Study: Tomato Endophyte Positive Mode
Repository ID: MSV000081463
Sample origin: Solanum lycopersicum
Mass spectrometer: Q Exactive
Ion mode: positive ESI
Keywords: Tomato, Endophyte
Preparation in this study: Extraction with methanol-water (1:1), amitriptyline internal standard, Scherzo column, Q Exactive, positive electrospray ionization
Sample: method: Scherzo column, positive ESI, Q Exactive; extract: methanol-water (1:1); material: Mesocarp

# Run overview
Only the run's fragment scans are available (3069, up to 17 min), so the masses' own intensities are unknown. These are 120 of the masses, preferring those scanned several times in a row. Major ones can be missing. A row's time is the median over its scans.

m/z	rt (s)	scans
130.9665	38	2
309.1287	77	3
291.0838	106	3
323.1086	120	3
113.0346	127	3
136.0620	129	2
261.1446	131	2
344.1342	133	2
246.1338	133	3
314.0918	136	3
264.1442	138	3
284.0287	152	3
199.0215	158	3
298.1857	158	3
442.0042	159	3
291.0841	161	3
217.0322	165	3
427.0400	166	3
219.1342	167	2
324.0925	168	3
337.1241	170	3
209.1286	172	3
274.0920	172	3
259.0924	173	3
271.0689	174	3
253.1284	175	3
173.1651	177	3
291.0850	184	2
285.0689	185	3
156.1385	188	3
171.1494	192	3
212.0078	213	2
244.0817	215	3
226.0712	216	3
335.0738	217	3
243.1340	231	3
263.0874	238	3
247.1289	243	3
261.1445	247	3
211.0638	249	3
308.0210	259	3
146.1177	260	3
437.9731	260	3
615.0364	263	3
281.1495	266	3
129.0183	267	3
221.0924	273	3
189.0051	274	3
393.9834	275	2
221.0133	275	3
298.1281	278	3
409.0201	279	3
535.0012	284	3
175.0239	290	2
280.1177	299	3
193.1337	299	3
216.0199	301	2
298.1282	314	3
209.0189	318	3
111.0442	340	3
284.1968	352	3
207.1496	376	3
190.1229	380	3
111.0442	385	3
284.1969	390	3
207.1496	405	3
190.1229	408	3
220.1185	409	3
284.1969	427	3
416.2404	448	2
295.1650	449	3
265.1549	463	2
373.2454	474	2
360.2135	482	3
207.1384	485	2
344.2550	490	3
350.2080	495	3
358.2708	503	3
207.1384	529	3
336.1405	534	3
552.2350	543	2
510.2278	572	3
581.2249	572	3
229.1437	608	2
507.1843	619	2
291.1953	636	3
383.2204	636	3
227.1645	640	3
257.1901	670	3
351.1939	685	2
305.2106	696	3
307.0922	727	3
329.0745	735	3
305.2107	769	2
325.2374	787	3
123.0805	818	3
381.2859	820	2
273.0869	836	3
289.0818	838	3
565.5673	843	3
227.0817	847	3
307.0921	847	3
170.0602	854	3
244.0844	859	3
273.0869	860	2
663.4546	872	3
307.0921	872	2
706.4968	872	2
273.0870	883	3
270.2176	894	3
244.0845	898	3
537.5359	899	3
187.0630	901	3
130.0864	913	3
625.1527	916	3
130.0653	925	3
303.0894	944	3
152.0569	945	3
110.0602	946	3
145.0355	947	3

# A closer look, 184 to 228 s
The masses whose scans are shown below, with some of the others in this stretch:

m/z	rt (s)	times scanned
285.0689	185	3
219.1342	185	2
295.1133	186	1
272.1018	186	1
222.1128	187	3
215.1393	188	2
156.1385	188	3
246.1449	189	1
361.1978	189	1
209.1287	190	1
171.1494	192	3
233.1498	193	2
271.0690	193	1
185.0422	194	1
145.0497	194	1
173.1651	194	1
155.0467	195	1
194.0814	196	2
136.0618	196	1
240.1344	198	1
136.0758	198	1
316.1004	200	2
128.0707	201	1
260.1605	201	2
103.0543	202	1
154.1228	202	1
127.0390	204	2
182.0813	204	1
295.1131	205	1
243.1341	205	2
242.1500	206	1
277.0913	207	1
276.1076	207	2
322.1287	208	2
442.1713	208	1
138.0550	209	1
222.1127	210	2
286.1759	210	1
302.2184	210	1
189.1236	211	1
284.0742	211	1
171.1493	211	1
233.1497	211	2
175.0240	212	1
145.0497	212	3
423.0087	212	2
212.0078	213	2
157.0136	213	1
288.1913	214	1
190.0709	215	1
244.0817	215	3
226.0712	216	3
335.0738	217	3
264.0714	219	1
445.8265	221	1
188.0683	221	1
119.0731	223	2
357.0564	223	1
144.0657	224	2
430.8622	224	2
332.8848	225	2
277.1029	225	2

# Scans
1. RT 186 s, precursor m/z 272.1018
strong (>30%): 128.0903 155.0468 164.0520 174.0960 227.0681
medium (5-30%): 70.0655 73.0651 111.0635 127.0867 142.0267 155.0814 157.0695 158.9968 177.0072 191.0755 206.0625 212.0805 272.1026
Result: Low-mass fragments fit 127.0867 C6H11N2O+, 73.0651 C4H9O+, 70.0655 C4H8N+. Often a marker: 70.0655 (proline immonium); isomers are possible.

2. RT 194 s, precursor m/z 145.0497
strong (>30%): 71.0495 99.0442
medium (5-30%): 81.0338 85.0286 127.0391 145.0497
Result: The ion is C6H9O4+.
Annotated peaks: 71.0495 = C4H7O+ (loss of C2H2O3) | 81.0338 = C5H5O+ (loss of CH2O2 + H2O) | 85.0286 = C4H5O2+ (loss of C2H4O2) | 99.0442 = C5H7O2+ (loss of CH2O2) | 127.0391 = C6H7O3+ (loss of H2O) | 145.0497 = C6H9O4+ (precursor)

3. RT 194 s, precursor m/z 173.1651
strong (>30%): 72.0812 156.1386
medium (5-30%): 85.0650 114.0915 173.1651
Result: C9H21N2O+; most likely C9H20N2O as [M+H]+. No structure assigned. Class: Carboximidic acids and derivatives.
Annotated peaks: 72.0812 = C4H10N+ (loss of C5H11NO) | 85.0650 = C5H9O+ (loss of C4H12N2) | 114.0915 = C6H12NO+ (loss of C3H9N) | 156.1386 = C9H18NO+ (loss of NH3) | 173.1651 = C9H21N2O+ (precursor)

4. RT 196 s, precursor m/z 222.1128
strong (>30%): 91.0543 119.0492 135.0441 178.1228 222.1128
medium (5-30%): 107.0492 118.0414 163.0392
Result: The ion is C12H16NO3+.
Annotated peaks: 91.0543 = C7H7+ (loss of C5H9NO3) | 107.0492 = C7H7O+ (loss of C5H9NO2) | 118.0414 = C8H6O+• | 119.0492 = C8H7O+ (loss of C4H9NO2) | 135.0441 = C8H7O2+ (loss of C4H9NO) | 163.0392 = C9H7O3+ (loss of C3H9N) | 178.1228 = C11H16NO+ (loss of CO2) | 222.1128 = C12H16NO3+ (precursor)

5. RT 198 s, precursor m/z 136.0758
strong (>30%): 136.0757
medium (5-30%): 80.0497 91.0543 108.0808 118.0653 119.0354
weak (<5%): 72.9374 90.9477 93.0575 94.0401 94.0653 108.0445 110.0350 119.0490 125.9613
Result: The ion is C8H10NO+.
Annotated peaks: 80.0497 = C5H6N+ (loss of C3H4O) | 91.0543 = C7H7+ (loss of CH3NO) | 94.0653 = C6H8N+ (loss of C2H2O) | 108.0445 = C6H6NO+ (loss of C2H4) | 108.0808 = C7H10N+ (loss of CO) | 118.0653 = C8H8N+ (loss of H2O) | 119.0490 = C8H7O+ (loss of NH3) | 136.0757 = C8H10NO+ (precursor)

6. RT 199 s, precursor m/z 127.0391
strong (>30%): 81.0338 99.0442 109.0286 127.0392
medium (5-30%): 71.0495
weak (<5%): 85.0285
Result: The ion is C6H7O3+.
Annotated peaks: 71.0495 = C4H7O+ (loss of C2O2) | 81.0338 = C5H5O+ (loss of CH2O2) | 85.0285 = C4H5O2+ (loss of C2H2O) | 99.0442 = C5H7O2+ (loss of CO) | 109.0286 = C6H5O2+ (loss of H2O) | 127.0392 = C6H7O3+ (precursor)

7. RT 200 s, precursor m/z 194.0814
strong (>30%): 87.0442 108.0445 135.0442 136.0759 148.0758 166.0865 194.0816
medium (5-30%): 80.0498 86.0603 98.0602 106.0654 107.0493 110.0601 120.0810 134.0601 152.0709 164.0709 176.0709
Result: The ion is C10H12NO3+.
Annotated peaks: 80.0498 = C5H6N+ (loss of C5H6O3) | 86.0603 = C4H8NO+ (loss of C6H4O2) | 87.0442 = C4H7O2+ (loss of C6H5NO) | 98.0602 = C5H8NO+ (loss of C5H4O2) | 106.0654 = C7H8N+ (loss of C3H4O3) | 107.0493 = C7H7O+ (loss of C3H5NO2) | 108.0445 = C6H6NO+ (loss of C4H6O2) | 110.0601 = C6H8NO+ (loss of C4H4O2) | 120.0810 = C8H10N+ (loss of C2H2O3) | 134.0601 = C8H8NO+ (loss of C2H4O2) | 135.0442 = C8H7O2+ (loss of C2H5NO) | 136.0759 = C8H10NO+ (loss of C2H2O2) | 148.0758 = C9H10NO+ (loss of CH2O2) | 152.0709 = C8H10NO2+ (loss of C2H2O) | 164.0709 = C9H10NO2+ (loss of CH2O) | 166.0865 = C9H12NO2+ (loss of CO) | 176.0709 = C10H10NO2+ (loss of H2O) | 194.0816 = C10H12NO3+ (precursor)

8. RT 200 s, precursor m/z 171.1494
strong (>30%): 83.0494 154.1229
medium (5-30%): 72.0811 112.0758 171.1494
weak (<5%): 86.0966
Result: C9H19N2O+; most likely C9H18N2O as [M+H]+. No structure assigned.
Structure candidates for C9H18N2O [M+H]+, most likely first: N-(4-aminobutyl)-3-methylbut-2-enamide, CC(C)=CC(=O)NCCCCN: 0.36 | N-(4-aminobutyl)-2-methylbut-2-enamide, CC=C(C)C(=O)NCCCCN: 0.12 | none of these: 0.52
Annotated peaks: 72.0811 = C4H10N+ (loss of C5H9NO) | 83.0494 = C5H7O+ (loss of C4H12N2) | 86.0966 = C5H12N+ (loss of C4H7NO) | 112.0758 = C6H10NO+ (loss of C3H9N) | 154.1229 = C9H16NO+ (loss of NH3) | 171.1494 = C9H19N2O+ (precursor)

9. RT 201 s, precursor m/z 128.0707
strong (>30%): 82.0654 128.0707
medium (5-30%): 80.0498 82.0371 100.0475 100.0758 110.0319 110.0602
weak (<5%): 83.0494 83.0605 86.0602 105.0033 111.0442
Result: The ion is C6H10NO2+.
Annotated peaks: 80.0498 = C5H6N+ (loss of CH4O2) | 82.0654 = C5H8N+ (loss of CH2O2) | 83.0494 = C5H7O+ (loss of CH3NO) | 86.0602 = C4H8NO+ (loss of C2H2O) | 100.0758 = C5H10NO+ (loss of CO) | 110.0602 = C6H8NO+ (loss of H2O) | 111.0442 = C6H7O2+ (loss of NH3) | 128.0707 = C6H10NO2+ (precursor)

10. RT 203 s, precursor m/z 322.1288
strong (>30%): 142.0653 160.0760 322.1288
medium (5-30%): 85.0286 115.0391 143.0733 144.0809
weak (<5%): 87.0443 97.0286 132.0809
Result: C16H20NO6+; most likely C16H19NO6 as [M+H]+. No structure assigned.
Annotated peaks: 85.0286 = C4H5O2+ | 87.0443 = C4H7O2+ | 97.0286 = C5H5O2+ | 115.0391 = C5H7O3+ | 132.0809 = C9H10N+ (loss of C7H10O6) | 142.0653 = C10H8N+ (loss of C6H12O6) | 144.0809 = C10H10N+ (loss of C6H10O6) | 160.0760 = C10H10NO+ (loss of C6H10O5) | 322.1288 = C16H20NO6+ (precursor)

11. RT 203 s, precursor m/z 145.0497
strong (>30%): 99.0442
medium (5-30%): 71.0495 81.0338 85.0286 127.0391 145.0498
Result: The ion is C6H9O4+.
Annotated peaks: 71.0495 = C4H7O+ (loss of C2H2O3) | 81.0338 = C5H5O+ (loss of CH2O2 + H2O) | 85.0286 = C4H5O2+ (loss of C2H4O2) | 99.0442 = C5H7O2+ (loss of CH2O2) | 127.0391 = C6H7O3+ (loss of H2O) | 145.0498 = C6H9O4+ (precursor)

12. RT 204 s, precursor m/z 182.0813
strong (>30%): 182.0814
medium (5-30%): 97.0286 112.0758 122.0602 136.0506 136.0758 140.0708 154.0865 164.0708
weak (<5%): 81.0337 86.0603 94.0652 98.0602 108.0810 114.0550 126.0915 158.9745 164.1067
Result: The ion is C9H12NO3+.
Annotated peaks: 81.0337 = C5H5O+ (loss of C4H7NO2) | 86.0603 = C4H8NO+ (loss of C5H4O2) | 94.0652 = C6H8N+ (loss of C3H4O3) | 97.0286 = C5H5O2+ (loss of C4H7NO) | 98.0602 = C5H8NO+ (loss of C4H4O2) | 108.0810 = C7H10N+ (loss of C2H2O3) | 112.0758 = C6H10NO+ (loss of C3H2O2) | 114.0550 = C5H8NO2+ (loss of C4H4O) | 122.0602 = C7H8NO+ (loss of C2H4O2) | 126.0915 = C7H12NO+ (loss of C2O2) | 136.0758 = C8H10NO+ (loss of CH2O2) | 140.0708 = C7H10NO2+ (loss of C2H2O) | 154.0865 = C8H12NO2+ (loss of CO) | 164.0708 = C9H10NO2+ (loss of H2O) | 182.0814 = C9H12NO3+ (precursor)

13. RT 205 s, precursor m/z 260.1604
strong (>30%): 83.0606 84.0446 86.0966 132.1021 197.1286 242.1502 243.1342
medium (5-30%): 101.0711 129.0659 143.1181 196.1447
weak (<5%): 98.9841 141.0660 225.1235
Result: C11H22N3O4+; most likely C11H21N3O4 as [M+H]+. No structure assigned. Class: Carboxylic acids and derivatives.
Structure candidates for C11H21N3O4 [M+H]+, most likely first: Gln-Ile, CCC(C)C(NC(=O)C(N)CCC(N)=O)C(=O)O: 0.10 | Gln-Leu, CC(C)CC(NC(=O)C(N)CCC(N)=O)C(=O)O: 0.06 | none of these: 0.84
Annotated peaks: 83.0606 = C4H7N2+ (loss of C7H15NO4) | 84.0446 = C4H6NO+ (loss of C7H16N2O3) | 86.0966 = C5H12N+ (loss of C6H10N2O4) | 101.0711 = C4H9N2O+ (loss of C7H13NO3) | 129.0659 = C5H9N2O2+ (loss of C6H13NO2) | 132.1021 = C6H14NO2+ (loss of C5H8N2O2) | 141.0660 = C6H9N2O2+ (loss of C5H13NO2) | 143.1181 = C7H15N2O+ (loss of C4H7NO3) | 196.1447 = C10H18N3O+ (loss of CH2O2 + H2O) | 197.1286 = C10H17N2O2+ (loss of CH5NO2) | 225.1235 = C11H17N2O3+ (loss of H2O + NH3) | 242.1502 = C11H20N3O3+ (loss of H2O) | 243.1342 = C11H19N2O4+ (loss of NH3)

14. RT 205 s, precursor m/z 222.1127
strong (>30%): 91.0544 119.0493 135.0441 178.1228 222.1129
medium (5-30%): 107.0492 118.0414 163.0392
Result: The ion is C12H16NO3+.
Annotated peaks: 91.0544 = C7H7+ (loss of C5H9NO3) | 107.0492 = C7H7O+ (loss of C5H9NO2) | 118.0414 = C8H6O+• | 119.0493 = C8H7O+ (loss of C4H9NO2) | 135.0441 = C8H7O2+ (loss of C4H9NO) | 163.0392 = C9H7O3+ (loss of C3H9N) | 178.1228 = C11H16NO+ (loss of CO2) | 222.1129 = C12H16NO3+ (precursor)

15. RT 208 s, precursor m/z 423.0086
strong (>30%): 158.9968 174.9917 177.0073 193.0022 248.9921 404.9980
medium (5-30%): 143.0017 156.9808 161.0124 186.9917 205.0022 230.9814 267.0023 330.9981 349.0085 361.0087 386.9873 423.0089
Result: Precursor ion composition C10H17O14P2+; no structure assigned.
Annotated peaks: 143.0017 = C2H9O3P2+ | 156.9808 = C2H7O4P2+ | 158.9968 = C2H9O4P2+ | 161.0124 = C2H11O4P2+ | 174.9917 = C2H9O5P2+ | 177.0073 = C2H11O5P2+ | 186.9917 = C3H9O5P2+ | 193.0022 = C2H11O6P2+ | 205.0022 = C3H11O6P2+ | 230.9814 = C4H9O7P2+ (loss of C6H8O7) | 248.9921 = C4H11O8P2+ (loss of C6H6O6) | 267.0023 = C4H13O9P2+ (loss of C6H4O5) | 330.9981 = C8H13O10P2+ (loss of C2H4O4) | 349.0085 = C8H15O11P2+ (loss of C2H2O3) | 361.0087 = C9H15O11P2+ (loss of CH2O3) | 386.9873 = C10H13O12P2+ (loss of 2 H2O) | 404.9980 = C10H15O13P2+ (loss of H2O) | 423.0089 = C10H17O14P2+ (precursor)

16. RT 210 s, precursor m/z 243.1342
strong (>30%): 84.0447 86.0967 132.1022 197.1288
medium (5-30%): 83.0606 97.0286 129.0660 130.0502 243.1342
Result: Elutes with scan 13, and the two masses fit one molecule, C11H21N3O4, as [M+H]+ there and [M+H-NH3]+ here. That would make the ion C11H19N2O4+.
Structure candidates for C11H18N2O4 [M+H]+, most likely first: 3-(5-butan-2-yl-3,6-dioxopiperazin-2-yl)propanoic acid, CCC(C)C1NC(=O)C(CCC(=O)O)NC1=O: 0.05 | PyroglutamylIsoleucine, CCC(C)C(NC(=O)C1CCC(=O)N1)C(=O)O: 0.05 | Pyroglutamylleucine, CC(C)CC(NC(=O)C1CCC(=O)N1)C(=O)O: 0.05 | none of these: 0.85
Annotated peaks: 83.0606 = C4H7N2+ (loss of C7H12O4) | 84.0447 = C4H6NO+ (loss of C7H13NO3) | 86.0967 = C5H12N+ (loss of C6H7NO4) | 97.0286 = C5H5O2+ (loss of C6H14N2O2) | 129.0660 = C5H9N2O2+ (loss of C6H10O2) | 130.0502 = C5H8NO3+ (loss of C6H11NO) | 132.1022 = C6H14NO2+ (loss of C5H5NO2) | 197.1288 = C10H17N2O2+ (loss of CH2O2) | 243.1342 = C11H19N2O4+ (precursor)

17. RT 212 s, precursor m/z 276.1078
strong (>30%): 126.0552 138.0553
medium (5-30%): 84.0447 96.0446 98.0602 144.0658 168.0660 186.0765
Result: The ion is C11H18NO7+. Class: Organooxygen compounds.
Annotated peaks: 84.0447 = C4H6NO+ (loss of C7H12O6) | 96.0446 = C5H6NO+ (loss of C6H12O6) | 98.0602 = C5H8NO+ (loss of C6H10O6) | 126.0552 = C6H8NO2+ (loss of C5H10O5) | 138.0553 = C7H8NO2+ (loss of C4H10O5) | 144.0658 = C6H10NO3+ (loss of C5H8O4) | 168.0660 = C8H10NO3+ (loss of C3H8O4) | 186.0765 = C8H12NO4+ (loss of C3H6O3)

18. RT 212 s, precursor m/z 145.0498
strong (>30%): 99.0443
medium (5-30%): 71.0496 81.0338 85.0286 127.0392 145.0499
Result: The ion is C6H9O4+.
Annotated peaks: 71.0496 = C4H7O+ (loss of C2H2O3) | 81.0338 = C5H5O+ (loss of CH2O2 + H2O) | 85.0286 = C4H5O2+ (loss of C2H4O2) | 99.0443 = C5H7O2+ (loss of CH2O2) | 127.0392 = C6H7O3+ (loss of H2O) | 145.0499 = C6H9O4+ (precursor)

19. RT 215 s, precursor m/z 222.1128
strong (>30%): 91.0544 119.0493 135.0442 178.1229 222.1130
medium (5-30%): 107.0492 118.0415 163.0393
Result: The ion is C12H16NO3+.
Annotated peaks: 91.0544 = C7H7+ (loss of C5H9NO3) | 107.0492 = C7H7O+ (loss of C5H9NO2) | 118.0415 = C8H6O+• | 119.0493 = C8H7O+ (loss of C4H9NO2) | 135.0442 = C8H7O2+ (loss of C4H9NO) | 163.0393 = C9H7O3+ (loss of C3H9N) | 178.1229 = C11H16NO+ (loss of CO2) | 222.1130 = C12H16NO3+ (precursor)

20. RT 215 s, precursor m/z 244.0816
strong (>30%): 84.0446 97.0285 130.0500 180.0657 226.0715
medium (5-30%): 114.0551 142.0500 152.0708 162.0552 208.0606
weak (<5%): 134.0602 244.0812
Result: C10H14NO6+; most likely C10H13NO6 as [M+H]+. No structure assigned. Class: Carboxylic acids and derivatives.
Annotated peaks: 84.0446 = C4H6NO+ (loss of C6H8O5) | 97.0285 = C5H5O2+ (loss of C5H9NO4) | 114.0551 = C5H8NO2+ (loss of C5H6O4) | 130.0500 = C5H8NO3+ (loss of C5H6O3) | 134.0602 = C8H8NO+ (loss of C2H6O5) | 142.0500 = C6H8NO3+ (loss of C4H6O3) | 152.0708 = C8H10NO2+ (loss of C2H4O4) | 162.0552 = C9H8NO2+ | 180.0657 = C9H10NO3+ (loss of CH2O2 + H2O) | 208.0606 = C10H10NO4+ (loss of 2 H2O) | 226.0715 = C10H12NO5+ (loss of H2O) | 244.0812 = C10H14NO6+ (precursor)

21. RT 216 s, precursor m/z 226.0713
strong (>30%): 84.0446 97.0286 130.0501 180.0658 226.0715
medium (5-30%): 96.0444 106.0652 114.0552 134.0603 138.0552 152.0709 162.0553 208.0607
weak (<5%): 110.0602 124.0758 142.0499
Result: Elutes with scan 20, and together they fit one molecule, C10H13NO6, as [M+H]+ there and [M+H-H2O]+ here. The ion is then C10H12NO5+.
Annotated peaks: 84.0446 = C4H6NO+ (loss of C6H6O4) | 96.0444 = C5H6NO+ (loss of C5H6O4) | 97.0286 = C5H5O2+ (loss of C5H7NO3) | 106.0652 = C7H8N+ (loss of C3H4O5) | 110.0602 = C6H8NO+ (loss of C4H4O4) | 114.0552 = C5H8NO2+ (loss of C5H4O3) | 124.0758 = C7H10NO+ (loss of C3H2O4) | 130.0501 = C5H8NO3+ (loss of C5H4O2) | 134.0603 = C8H8NO+ (loss of C2H4O4) | 138.0552 = C7H8NO2+ (loss of C3H4O3) | 142.0499 = C6H8NO3+ (loss of C4H4O2) | 152.0709 = C8H10NO2+ (loss of C2H2O3) | 162.0553 = C9H8NO2+ (loss of CH2O2 + H2O) | 180.0658 = C9H10NO3+ (loss of CH2O2) | 208.0607 = C10H10NO4+ (loss of H2O) | 226.0715 = C10H12NO5+ (precursor)

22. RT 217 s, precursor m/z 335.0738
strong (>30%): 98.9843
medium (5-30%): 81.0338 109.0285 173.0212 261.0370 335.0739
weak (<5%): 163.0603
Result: C9H20O11P+; most likely C9H19O11P as [M+H]+. No structure assigned. Class: Glycerophospholipids.
Structure candidates for C9H19O11P [M+H]+, most likely first: Glycerylphosphoinositol, O=P(O)(OCC(O)CO)OC1C(O)C(O)C(O)C(O)C1O: 0.39 | O=P(O)(OCC(O)CO)OC1OC(CO)C(O)C(O)C1O: 0.04 | O=P(O)(OC(CO)CO)OC1C(O)C(O)C(O)C(O)C1O (in silico): 0.03 | none of these: 0.54
Annotated peaks: 81.0338 = C5H5O+ | 98.9843 = H4O4P+ | 109.0285 = C6H5O2+ | 163.0603 = C6H11O5+ (loss of C3H9O6P) | 173.0212 = C3H10O6P+ (loss of C6H10O5) | 261.0370 = C6H14O9P+ (loss of C3H6O2) | 335.0739 = C9H20O11P+ (precursor)

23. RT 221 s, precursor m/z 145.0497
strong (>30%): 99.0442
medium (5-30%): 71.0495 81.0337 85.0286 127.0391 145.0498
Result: The ion is C6H9O4+.
Annotated peaks: 71.0495 = C4H7O+ (loss of C2H2O3) | 81.0337 = C5H5O+ (loss of CH2O2 + H2O) | 85.0286 = C4H5O2+ (loss of C2H4O2) | 99.0442 = C5H7O2+ (loss of CH2O2) | 127.0391 = C6H7O3+ (loss of H2O) | 145.0498 = C6H9O4+ (precursor)

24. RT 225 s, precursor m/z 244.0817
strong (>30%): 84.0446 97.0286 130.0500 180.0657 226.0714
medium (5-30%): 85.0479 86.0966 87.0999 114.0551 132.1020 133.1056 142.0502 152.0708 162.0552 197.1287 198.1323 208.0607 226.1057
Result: C10H14NO6+; most likely C10H13NO6 as [M+H]+. No structure assigned. Class: Carboxylic acids and derivatives.
Annotated peaks: 84.0446 = C4H6NO+ (loss of C6H8O5) | 97.0286 = C5H5O2+ (loss of C5H9NO4) | 114.0551 = C5H8NO2+ (loss of C5H6O4) | 130.0500 = C5H8NO3+ (loss of C5H6O3) | 142.0502 = C6H8NO3+ (loss of C4H6O3) | 152.0708 = C8H10NO2+ (loss of C2H4O4) | 162.0552 = C9H8NO2+ | 180.0657 = C9H10NO3+ (loss of CH2O2 + H2O) | 208.0607 = C10H10NO4+ (loss of 2 H2O) | 226.0714 = C10H12NO5+ (loss of H2O)

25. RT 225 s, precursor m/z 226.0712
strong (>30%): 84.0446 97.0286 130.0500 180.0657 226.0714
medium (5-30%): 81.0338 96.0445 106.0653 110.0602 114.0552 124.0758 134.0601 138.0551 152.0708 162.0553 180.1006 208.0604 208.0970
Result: Elutes with scan 20, and together they fit one molecule, C10H13NO6, as [M+H]+ there and [M+H-H2O]+ here. The ion is then C10H12NO5+.
Annotated peaks: 81.0338 = C5H5O+ (loss of C5H7NO4) | 84.0446 = C4H6NO+ (loss of C6H6O4) | 96.0445 = C5H6NO+ (loss of C5H6O4) | 97.0286 = C5H5O2+ (loss of C5H7NO3) | 106.0653 = C7H8N+ (loss of C3H4O5) | 110.0602 = C6H8NO+ (loss of C4H4O4) | 114.0552 = C5H8NO2+ (loss of C5H4O3) | 124.0758 = C7H10NO+ (loss of C3H2O4) | 130.0500 = C5H8NO3+ (loss of C5H4O2) | 134.0601 = C8H8NO+ (loss of C2H4O4) | 138.0551 = C7H8NO2+ (loss of C3H4O3) | 152.0708 = C8H10NO2+ (loss of C2H2O3) | 162.0553 = C9H8NO2+ (loss of CH2O2 + H2O) | 180.0657 = C9H10NO3+ (loss of CH2O2) | 208.0604 = C10H10NO4+ (loss of H2O) | 226.0714 = C10H12NO5+ (precursor)

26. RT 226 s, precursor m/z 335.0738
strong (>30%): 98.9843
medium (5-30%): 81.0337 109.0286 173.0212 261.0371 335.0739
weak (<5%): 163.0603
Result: C9H20O11P+; most likely C9H19O11P as [M+H]+. No structure assigned. Class: Glycerophospholipids.
Structure candidates for C9H19O11P [M+H]+, most likely first: Glycerylphosphoinositol, O=P(O)(OCC(O)CO)OC1C(O)C(O)C(O)C(O)C1O: 0.39 | O=P(O)(OCC(O)CO)OC1OC(CO)C(O)C(O)C1O: 0.04 | O=P(O)(OC(CO)CO)OC1C(O)C(O)C(O)C(O)C1O (in silico): 0.03 | none of these: 0.54
Annotated peaks: 81.0337 = C5H5O+ | 98.9843 = H4O4P+ | 109.0286 = C6H5O2+ | 163.0603 = C6H11O5+ (loss of C3H9O6P) | 173.0212 = C3H10O6P+ (loss of C6H10O5) | 261.0371 = C6H14O9P+ (loss of C3H6O2) | 335.0739 = C9H20O11P+ (precursor)

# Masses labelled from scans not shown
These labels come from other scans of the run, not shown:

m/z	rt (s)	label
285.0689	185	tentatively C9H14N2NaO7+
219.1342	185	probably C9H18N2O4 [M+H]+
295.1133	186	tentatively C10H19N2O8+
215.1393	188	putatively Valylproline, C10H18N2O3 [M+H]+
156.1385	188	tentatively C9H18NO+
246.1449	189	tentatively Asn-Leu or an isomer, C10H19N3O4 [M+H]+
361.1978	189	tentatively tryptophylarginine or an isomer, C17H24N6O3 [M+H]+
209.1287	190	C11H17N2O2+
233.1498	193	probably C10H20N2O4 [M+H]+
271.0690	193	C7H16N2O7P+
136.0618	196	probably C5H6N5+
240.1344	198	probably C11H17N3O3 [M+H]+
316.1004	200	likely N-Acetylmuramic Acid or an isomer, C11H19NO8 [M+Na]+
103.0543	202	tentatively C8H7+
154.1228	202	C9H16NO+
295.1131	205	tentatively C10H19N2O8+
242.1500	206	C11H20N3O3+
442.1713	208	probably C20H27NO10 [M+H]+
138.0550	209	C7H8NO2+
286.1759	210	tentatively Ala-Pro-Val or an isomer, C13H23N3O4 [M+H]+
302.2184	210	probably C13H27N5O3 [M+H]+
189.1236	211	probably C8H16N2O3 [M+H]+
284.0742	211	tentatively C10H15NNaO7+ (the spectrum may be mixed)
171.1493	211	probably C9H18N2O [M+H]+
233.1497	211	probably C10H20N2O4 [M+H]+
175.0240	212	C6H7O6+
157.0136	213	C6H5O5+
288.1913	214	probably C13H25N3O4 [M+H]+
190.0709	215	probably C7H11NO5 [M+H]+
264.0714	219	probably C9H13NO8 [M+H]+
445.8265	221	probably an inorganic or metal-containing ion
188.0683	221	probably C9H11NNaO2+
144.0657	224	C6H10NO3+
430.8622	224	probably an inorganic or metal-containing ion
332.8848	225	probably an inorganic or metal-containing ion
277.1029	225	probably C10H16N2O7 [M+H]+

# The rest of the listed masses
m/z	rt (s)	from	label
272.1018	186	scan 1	unknown
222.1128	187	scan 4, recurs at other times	C12H16NO3+ (perhaps background, or a peak's tail)
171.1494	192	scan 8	probably C9H18N2O [M+H]+
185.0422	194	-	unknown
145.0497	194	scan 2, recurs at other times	C6H9O4+ (perhaps background, or a peak's tail)
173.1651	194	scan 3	probably C9H20N2O [M+H]+
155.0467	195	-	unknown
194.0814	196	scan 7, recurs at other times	C10H12NO3+ (perhaps background, or a peak's tail)
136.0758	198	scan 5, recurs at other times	C8H10NO+ (perhaps background, or a peak's tail)
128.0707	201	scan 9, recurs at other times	C6H10NO2+ (perhaps background, or a peak's tail)
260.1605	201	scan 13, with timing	probably [M+NH4]+ of the molecule that gives 243.1341 (C11H18N2O4)
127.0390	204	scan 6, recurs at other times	C6H7O3+ (perhaps background, or a peak's tail)
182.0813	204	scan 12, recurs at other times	C9H12NO3+ (perhaps background, or a peak's tail)
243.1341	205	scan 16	probably C11H18N2O4 [M+H]+
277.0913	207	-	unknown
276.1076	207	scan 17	C11H18NO7+
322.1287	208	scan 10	probably C16H19NO6 [M+H]+
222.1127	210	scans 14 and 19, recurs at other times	C12H16NO3+ (perhaps background, or a peak's tail)
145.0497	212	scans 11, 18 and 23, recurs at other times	C6H9O4+ (perhaps background, or a peak's tail)
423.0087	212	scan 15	C10H17O14P2+
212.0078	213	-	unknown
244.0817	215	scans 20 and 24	probably C10H13NO6 [M+H]+
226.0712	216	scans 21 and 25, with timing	probably [M+H-H2O]+ of the molecule that gives 244.0817 (C10H13NO6)
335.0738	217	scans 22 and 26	probably C9H19O11P [M+H]+
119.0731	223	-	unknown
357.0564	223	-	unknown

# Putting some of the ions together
- At 205 s, 2 masses probably come from one molecule, C11H18N2O4: 243.1341 [M+H]+ and 260.1605 [M+NH4]+.
- At 215 s, 2 masses probably come from one molecule, C10H13NO6: 244.0817 [M+H]+ and 226.0712 [M+H-H2O]+.